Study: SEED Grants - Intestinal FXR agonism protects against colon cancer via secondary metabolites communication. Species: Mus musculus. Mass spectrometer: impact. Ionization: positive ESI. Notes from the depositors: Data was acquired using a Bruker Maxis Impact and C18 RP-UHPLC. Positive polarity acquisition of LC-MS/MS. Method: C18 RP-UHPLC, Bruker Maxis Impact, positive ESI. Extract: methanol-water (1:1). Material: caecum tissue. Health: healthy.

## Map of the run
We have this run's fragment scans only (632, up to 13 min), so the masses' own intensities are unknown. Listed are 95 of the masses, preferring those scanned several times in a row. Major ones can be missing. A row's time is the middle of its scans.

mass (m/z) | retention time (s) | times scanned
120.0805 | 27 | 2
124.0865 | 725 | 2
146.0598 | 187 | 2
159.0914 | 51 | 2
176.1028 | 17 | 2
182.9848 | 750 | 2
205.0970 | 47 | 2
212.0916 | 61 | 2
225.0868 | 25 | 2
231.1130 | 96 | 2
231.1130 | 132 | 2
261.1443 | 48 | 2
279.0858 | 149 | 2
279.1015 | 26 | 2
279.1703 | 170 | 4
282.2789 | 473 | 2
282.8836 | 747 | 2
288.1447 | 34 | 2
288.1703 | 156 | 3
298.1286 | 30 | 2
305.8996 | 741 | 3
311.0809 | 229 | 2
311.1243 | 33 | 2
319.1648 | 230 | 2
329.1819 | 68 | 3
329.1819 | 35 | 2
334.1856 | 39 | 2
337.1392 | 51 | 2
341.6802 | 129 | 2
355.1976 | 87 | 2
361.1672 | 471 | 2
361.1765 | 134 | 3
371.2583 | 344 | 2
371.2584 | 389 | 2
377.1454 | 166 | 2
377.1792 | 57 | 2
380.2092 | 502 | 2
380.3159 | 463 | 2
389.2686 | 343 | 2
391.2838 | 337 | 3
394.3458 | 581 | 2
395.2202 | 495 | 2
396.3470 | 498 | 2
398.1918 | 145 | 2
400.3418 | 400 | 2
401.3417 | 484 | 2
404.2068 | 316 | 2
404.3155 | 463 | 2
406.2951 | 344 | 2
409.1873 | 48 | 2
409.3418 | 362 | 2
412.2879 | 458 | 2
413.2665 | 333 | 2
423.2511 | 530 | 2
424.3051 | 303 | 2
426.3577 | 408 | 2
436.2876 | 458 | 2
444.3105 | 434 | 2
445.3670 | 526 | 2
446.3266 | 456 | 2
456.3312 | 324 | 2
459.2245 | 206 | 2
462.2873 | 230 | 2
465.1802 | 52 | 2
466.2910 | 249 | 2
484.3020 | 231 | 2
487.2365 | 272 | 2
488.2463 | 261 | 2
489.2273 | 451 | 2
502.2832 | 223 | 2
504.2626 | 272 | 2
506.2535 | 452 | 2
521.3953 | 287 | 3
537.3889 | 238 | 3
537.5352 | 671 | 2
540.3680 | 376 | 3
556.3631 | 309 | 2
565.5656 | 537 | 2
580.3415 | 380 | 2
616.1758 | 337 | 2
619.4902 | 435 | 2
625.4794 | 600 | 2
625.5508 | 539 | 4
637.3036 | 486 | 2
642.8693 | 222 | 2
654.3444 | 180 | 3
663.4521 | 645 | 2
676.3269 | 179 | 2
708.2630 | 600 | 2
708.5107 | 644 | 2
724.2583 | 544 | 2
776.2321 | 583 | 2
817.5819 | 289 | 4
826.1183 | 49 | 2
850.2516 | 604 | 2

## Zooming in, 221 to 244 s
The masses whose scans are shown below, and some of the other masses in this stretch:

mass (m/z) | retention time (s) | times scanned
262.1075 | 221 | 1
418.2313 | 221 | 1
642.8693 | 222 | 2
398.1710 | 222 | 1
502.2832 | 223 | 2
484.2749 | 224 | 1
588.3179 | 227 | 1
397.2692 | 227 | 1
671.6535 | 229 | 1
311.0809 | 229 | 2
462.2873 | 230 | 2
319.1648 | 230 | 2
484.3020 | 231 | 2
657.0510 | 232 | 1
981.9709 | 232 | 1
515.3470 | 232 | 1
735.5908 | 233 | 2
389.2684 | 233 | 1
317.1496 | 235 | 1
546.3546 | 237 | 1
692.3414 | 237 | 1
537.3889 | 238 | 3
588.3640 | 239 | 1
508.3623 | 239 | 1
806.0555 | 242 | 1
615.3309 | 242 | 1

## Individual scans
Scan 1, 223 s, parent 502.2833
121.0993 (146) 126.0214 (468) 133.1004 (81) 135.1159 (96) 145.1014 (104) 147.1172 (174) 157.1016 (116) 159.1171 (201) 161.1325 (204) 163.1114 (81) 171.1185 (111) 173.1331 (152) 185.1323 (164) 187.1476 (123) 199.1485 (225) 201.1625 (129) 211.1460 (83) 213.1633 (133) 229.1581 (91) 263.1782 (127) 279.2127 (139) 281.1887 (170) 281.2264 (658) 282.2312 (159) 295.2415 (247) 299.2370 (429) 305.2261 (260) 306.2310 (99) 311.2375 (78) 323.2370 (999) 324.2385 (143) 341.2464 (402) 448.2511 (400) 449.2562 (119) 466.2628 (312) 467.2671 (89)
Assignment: Ion C25H44NO7S+, likely [M+H]+ of C25H43NO7S; structure open. Confidence 0.98. Likely class: Steroids and steroid derivatives.
Ranked candidates for C25H43NO7S [M+H]+:
- CC(CC(=O)NCCS(=O)(=O)O)C1CCC2C3C(O)C(O)C4CC(O)CCC4(C)C3CCC12C (in silico) 21%
- CC12CCC(O)CC1CC(O)C1C2CC(O)C2(C)C(CCCC(=O)NCCS(=O)(=O)O)CCC12 5%
- CC(CC(=O)NCCS(=O)(=O)O)C1CCC2C3C(O)CC4CC(O)CCC4(C)C3CC(O)C12C 3%
- something else 71%

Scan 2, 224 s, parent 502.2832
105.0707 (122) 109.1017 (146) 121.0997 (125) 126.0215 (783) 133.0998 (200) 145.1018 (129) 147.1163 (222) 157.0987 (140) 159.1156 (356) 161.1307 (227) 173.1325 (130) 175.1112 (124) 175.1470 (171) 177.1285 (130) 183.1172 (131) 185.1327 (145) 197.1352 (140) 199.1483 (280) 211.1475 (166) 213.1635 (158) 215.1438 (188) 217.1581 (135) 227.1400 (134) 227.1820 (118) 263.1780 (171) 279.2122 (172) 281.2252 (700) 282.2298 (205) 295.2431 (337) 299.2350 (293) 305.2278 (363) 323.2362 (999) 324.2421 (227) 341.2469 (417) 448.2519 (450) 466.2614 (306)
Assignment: Ion C25H44NO7S+, likely [M+H]+ of C25H43NO7S; structure open. Confidence 0.97. Likely class: Steroids and steroid derivatives.
Ranked candidates for C25H43NO7S [M+H]+:
- CC(CC(=O)NCCS(=O)(=O)O)C1CCC2C3C(O)C(O)C4CC(O)CCC4(C)C3CCC12C (in silico) 21%
- CC12CCC(O)CC1CC(O)C1C2CC(O)C2(C)C(CCCC(=O)NCCS(=O)(=O)O)CCC12 5%
- CC(CC(=O)NCCS(=O)(=O)O)C1CCC2C3C(O)CC4CC(O)CCC4(C)C3CC(O)C12C 3%
- something else 71%

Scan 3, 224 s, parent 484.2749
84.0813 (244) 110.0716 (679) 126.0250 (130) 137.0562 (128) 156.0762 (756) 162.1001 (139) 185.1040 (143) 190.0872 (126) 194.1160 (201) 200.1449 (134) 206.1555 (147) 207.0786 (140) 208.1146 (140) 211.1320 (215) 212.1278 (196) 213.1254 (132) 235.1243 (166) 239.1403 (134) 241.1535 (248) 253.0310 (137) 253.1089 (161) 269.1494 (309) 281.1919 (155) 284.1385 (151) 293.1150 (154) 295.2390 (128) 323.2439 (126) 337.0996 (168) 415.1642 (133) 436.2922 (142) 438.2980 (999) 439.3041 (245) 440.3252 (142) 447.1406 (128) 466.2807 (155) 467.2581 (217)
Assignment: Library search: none. No confident formula. Low-mass fragments fit 156.0762 C6H10N3O2+, 84.0813 C5H10N+. Often a marker: 84.0813 (lysine or pipecolate immonium); isomers are possible.

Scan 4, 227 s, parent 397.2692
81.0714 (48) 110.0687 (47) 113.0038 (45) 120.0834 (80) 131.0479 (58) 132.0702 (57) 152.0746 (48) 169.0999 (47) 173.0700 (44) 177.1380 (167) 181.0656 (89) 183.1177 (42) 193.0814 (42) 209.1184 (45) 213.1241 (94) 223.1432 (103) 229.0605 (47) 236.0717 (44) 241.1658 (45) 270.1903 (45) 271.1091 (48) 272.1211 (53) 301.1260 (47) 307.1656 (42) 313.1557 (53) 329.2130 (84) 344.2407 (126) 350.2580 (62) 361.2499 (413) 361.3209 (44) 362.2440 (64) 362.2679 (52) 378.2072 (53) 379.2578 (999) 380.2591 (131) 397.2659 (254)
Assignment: Ion C21H37N2O5+, likely [M+H]+ of C21H36N2O5; structure open. Confidence 0.72.

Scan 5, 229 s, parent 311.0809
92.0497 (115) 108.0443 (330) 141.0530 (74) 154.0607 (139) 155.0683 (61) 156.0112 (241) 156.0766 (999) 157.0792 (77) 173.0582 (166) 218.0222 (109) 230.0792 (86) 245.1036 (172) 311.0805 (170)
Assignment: The ion is C12H15N4O4S+. Confidence 1.00. Likely class: Benzene and substituted derivatives.

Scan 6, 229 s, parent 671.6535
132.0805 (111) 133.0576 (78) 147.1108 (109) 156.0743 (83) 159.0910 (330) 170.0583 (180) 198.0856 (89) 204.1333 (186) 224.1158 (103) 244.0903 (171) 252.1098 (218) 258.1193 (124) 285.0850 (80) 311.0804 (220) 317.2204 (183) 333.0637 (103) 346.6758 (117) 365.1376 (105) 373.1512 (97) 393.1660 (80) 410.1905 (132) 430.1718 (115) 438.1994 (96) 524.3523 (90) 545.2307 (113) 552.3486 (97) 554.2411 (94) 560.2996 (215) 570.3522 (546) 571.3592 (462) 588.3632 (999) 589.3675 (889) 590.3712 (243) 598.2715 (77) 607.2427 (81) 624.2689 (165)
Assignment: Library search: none. No confident formula. Low-mass fragments fit 159.0910 C10H11N2+, 132.0805 C9H10N+. Often a marker: 159.0910 (tryptophan immonium); isomers are possible.

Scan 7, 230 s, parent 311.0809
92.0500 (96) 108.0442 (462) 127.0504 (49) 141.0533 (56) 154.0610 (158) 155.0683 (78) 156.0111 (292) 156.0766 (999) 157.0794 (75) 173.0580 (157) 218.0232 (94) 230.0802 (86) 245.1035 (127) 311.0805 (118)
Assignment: The ion is C12H15N4O4S+. Confidence 1.00. Likely class: Benzene and substituted derivatives.

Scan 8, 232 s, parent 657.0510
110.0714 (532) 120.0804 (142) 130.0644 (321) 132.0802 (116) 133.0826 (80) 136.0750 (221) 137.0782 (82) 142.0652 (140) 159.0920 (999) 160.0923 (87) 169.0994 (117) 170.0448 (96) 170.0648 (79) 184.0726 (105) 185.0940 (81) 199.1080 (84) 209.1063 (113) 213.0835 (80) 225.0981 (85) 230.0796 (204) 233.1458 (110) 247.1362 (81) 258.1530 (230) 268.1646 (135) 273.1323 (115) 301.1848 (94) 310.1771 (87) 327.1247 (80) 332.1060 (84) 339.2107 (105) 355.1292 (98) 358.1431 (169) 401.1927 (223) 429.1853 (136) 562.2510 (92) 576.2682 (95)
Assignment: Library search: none. No confident formula. Low-mass fragments fit 159.0920 C10H11N2+, 142.0652 C10H8N+, 132.0802 C9H10N+, 130.0644 C9H8N+, 120.0804 C8H10N+. Often a marker: 159.0920 (tryptophan immonium), 130.0644 (indole methylene); isomers are possible.

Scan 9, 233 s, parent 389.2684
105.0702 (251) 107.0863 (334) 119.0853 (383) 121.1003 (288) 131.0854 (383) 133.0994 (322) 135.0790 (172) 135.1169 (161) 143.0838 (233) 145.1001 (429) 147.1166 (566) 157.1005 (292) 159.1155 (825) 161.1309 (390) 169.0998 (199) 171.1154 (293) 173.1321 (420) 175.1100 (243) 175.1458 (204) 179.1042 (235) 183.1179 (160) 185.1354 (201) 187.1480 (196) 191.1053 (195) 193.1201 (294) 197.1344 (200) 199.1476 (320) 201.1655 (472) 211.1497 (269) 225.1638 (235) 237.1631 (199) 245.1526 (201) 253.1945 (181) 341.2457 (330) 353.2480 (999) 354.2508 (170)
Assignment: The ion is C24H37O4+.

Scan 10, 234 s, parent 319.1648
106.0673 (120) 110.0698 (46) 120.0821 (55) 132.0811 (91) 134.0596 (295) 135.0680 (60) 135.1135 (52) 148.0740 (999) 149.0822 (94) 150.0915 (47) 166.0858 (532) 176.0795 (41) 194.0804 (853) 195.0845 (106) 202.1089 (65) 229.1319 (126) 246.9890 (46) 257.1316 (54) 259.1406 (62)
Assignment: Ion C17H23N2O4+, likely [M+H]+ of C17H22N2O4; structure open. This scan alone may not settle the call. Confidence 0.73.
Ranked candidates for C17H22N2O4 [M+H]+:
- CCc1c(Cc2[nH]c(C(=O)O)c(C)c2CC)[nH]c(C(=O)O)c1C 14%
- something else 86%

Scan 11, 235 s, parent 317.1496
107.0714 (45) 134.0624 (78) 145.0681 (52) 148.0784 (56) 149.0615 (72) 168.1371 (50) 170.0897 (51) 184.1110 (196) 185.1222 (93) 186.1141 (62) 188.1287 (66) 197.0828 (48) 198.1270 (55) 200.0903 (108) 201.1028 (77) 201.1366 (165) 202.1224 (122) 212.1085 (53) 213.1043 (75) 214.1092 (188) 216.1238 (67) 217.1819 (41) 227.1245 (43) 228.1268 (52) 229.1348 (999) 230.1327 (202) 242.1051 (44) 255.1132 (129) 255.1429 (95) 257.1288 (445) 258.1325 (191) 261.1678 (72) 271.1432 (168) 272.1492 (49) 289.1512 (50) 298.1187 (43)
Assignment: The ion is C17H21N2O4+. This scan alone may not settle the call.

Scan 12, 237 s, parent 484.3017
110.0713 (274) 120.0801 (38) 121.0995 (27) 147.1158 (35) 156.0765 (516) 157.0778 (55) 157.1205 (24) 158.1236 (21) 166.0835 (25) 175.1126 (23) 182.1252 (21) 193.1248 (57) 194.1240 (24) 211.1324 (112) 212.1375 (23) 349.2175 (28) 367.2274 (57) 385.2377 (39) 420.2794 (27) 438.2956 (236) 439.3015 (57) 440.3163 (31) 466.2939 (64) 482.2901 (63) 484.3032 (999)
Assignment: Best ion formula, uncertain: C24H42N3O7+. Confidence 0.66.

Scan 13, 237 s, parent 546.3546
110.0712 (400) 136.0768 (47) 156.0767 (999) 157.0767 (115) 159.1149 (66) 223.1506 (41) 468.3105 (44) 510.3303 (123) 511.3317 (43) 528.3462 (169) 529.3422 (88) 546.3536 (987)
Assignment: Ion C30H48N3O6+, likely [M+H]+ of C30H47N3O6; structure open. This scan alone may not settle the call. Confidence 0.74.

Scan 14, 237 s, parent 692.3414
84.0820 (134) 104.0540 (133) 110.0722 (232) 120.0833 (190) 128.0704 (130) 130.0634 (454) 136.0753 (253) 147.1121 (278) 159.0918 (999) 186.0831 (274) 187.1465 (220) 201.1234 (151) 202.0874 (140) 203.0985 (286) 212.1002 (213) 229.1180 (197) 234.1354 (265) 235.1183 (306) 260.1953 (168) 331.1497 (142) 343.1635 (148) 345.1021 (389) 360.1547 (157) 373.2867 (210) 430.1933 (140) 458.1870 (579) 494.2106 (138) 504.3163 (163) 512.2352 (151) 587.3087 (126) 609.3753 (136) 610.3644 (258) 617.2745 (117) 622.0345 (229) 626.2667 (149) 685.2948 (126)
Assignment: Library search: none. No confident formula. Low-mass fragments fit 159.0918 C10H11N2+, 147.1121 C6H15N2O2+, 128.0704 C6H10NO2+. Often a marker: 159.0918 (tryptophan immonium); isomers are possible.

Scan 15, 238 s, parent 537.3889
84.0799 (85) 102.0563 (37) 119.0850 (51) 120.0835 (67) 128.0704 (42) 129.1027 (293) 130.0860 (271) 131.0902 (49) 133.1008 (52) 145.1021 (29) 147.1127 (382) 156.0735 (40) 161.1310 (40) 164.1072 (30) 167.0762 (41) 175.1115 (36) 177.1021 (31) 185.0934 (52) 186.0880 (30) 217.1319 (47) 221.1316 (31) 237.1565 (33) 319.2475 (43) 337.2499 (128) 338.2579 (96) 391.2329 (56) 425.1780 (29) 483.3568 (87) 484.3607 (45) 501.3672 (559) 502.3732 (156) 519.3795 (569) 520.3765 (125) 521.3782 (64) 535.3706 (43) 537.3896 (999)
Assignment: Ion C30H53N2O6+, likely [M+H]+ of C30H52N2O6; structure open. Confidence 0.95. Likely class: Steroids and steroid derivatives.

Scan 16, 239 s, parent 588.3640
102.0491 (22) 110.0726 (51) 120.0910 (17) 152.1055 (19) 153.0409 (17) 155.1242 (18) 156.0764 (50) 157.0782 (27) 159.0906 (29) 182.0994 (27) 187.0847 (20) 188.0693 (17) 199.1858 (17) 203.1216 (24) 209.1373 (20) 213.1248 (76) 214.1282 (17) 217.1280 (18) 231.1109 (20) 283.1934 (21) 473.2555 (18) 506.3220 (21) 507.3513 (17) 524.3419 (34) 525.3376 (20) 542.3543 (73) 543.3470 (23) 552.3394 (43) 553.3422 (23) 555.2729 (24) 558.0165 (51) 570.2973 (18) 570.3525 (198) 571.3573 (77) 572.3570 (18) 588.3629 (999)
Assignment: The ion is C32H50N3O7+.

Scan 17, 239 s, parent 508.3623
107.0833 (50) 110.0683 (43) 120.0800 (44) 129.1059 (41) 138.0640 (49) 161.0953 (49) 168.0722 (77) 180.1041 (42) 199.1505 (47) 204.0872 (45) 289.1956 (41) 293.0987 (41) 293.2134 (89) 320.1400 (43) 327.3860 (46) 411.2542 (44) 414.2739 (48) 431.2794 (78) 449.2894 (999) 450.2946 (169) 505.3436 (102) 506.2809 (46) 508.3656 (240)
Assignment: Best ion formula, uncertain: C29H50NO6+. This scan alone may not settle the call. Confidence 0.76.

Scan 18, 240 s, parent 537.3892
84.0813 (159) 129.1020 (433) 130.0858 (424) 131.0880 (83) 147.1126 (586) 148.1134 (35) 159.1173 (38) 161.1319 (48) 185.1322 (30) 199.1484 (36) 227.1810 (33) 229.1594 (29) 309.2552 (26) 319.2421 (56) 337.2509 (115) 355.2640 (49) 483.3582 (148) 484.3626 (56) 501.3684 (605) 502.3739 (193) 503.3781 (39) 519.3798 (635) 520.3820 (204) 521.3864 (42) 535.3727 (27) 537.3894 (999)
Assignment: Ion C30H53N2O6+, likely [M+H]+ of C30H52N2O6; structure open. Confidence 0.98. Likely class: Steroids and steroid derivatives.

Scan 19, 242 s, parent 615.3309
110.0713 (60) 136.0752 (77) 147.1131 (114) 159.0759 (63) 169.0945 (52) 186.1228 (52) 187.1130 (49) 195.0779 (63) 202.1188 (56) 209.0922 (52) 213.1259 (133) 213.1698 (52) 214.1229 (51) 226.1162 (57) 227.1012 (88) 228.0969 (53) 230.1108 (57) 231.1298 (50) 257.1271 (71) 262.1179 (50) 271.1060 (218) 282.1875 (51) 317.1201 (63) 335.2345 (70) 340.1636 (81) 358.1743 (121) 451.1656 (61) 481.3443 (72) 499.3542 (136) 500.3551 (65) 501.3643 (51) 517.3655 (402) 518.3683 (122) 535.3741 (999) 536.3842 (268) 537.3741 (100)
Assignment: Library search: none. No confident formula. Mass differences fit SO3 to 535.3741. Low-mass fragments fit 159.0759 C6H11N2O3+, 110.0713 C5H8N3+.

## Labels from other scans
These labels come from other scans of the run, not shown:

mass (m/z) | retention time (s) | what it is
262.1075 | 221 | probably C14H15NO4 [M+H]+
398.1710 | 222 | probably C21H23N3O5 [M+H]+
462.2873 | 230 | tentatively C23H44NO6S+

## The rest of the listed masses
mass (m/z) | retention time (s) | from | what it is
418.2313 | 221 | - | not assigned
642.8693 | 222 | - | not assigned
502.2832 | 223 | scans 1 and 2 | probably C25H43NO7S [M+H]+
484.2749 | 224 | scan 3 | not assigned
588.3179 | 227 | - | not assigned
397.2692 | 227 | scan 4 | probably C21H36N2O5 [M+H]+
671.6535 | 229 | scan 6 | not assigned
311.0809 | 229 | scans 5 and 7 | C12H15N4O4S+
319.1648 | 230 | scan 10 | probably C17H22N2O4 [M+H]+
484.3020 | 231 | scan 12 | tentatively C24H42N3O7+
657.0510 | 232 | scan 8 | not assigned
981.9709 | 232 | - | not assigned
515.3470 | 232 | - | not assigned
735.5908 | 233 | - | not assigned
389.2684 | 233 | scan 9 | probably C24H37O4+
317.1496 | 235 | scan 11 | probably C17H21N2O4+
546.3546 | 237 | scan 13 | probably C30H47N3O6 [M+H]+
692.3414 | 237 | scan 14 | not assigned
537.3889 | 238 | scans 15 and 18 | probably C30H52N2O6 [M+H]+
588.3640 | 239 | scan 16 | probably C32H50N3O7+
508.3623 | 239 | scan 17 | tentatively C29H50NO6+
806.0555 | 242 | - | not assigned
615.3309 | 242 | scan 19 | not assigned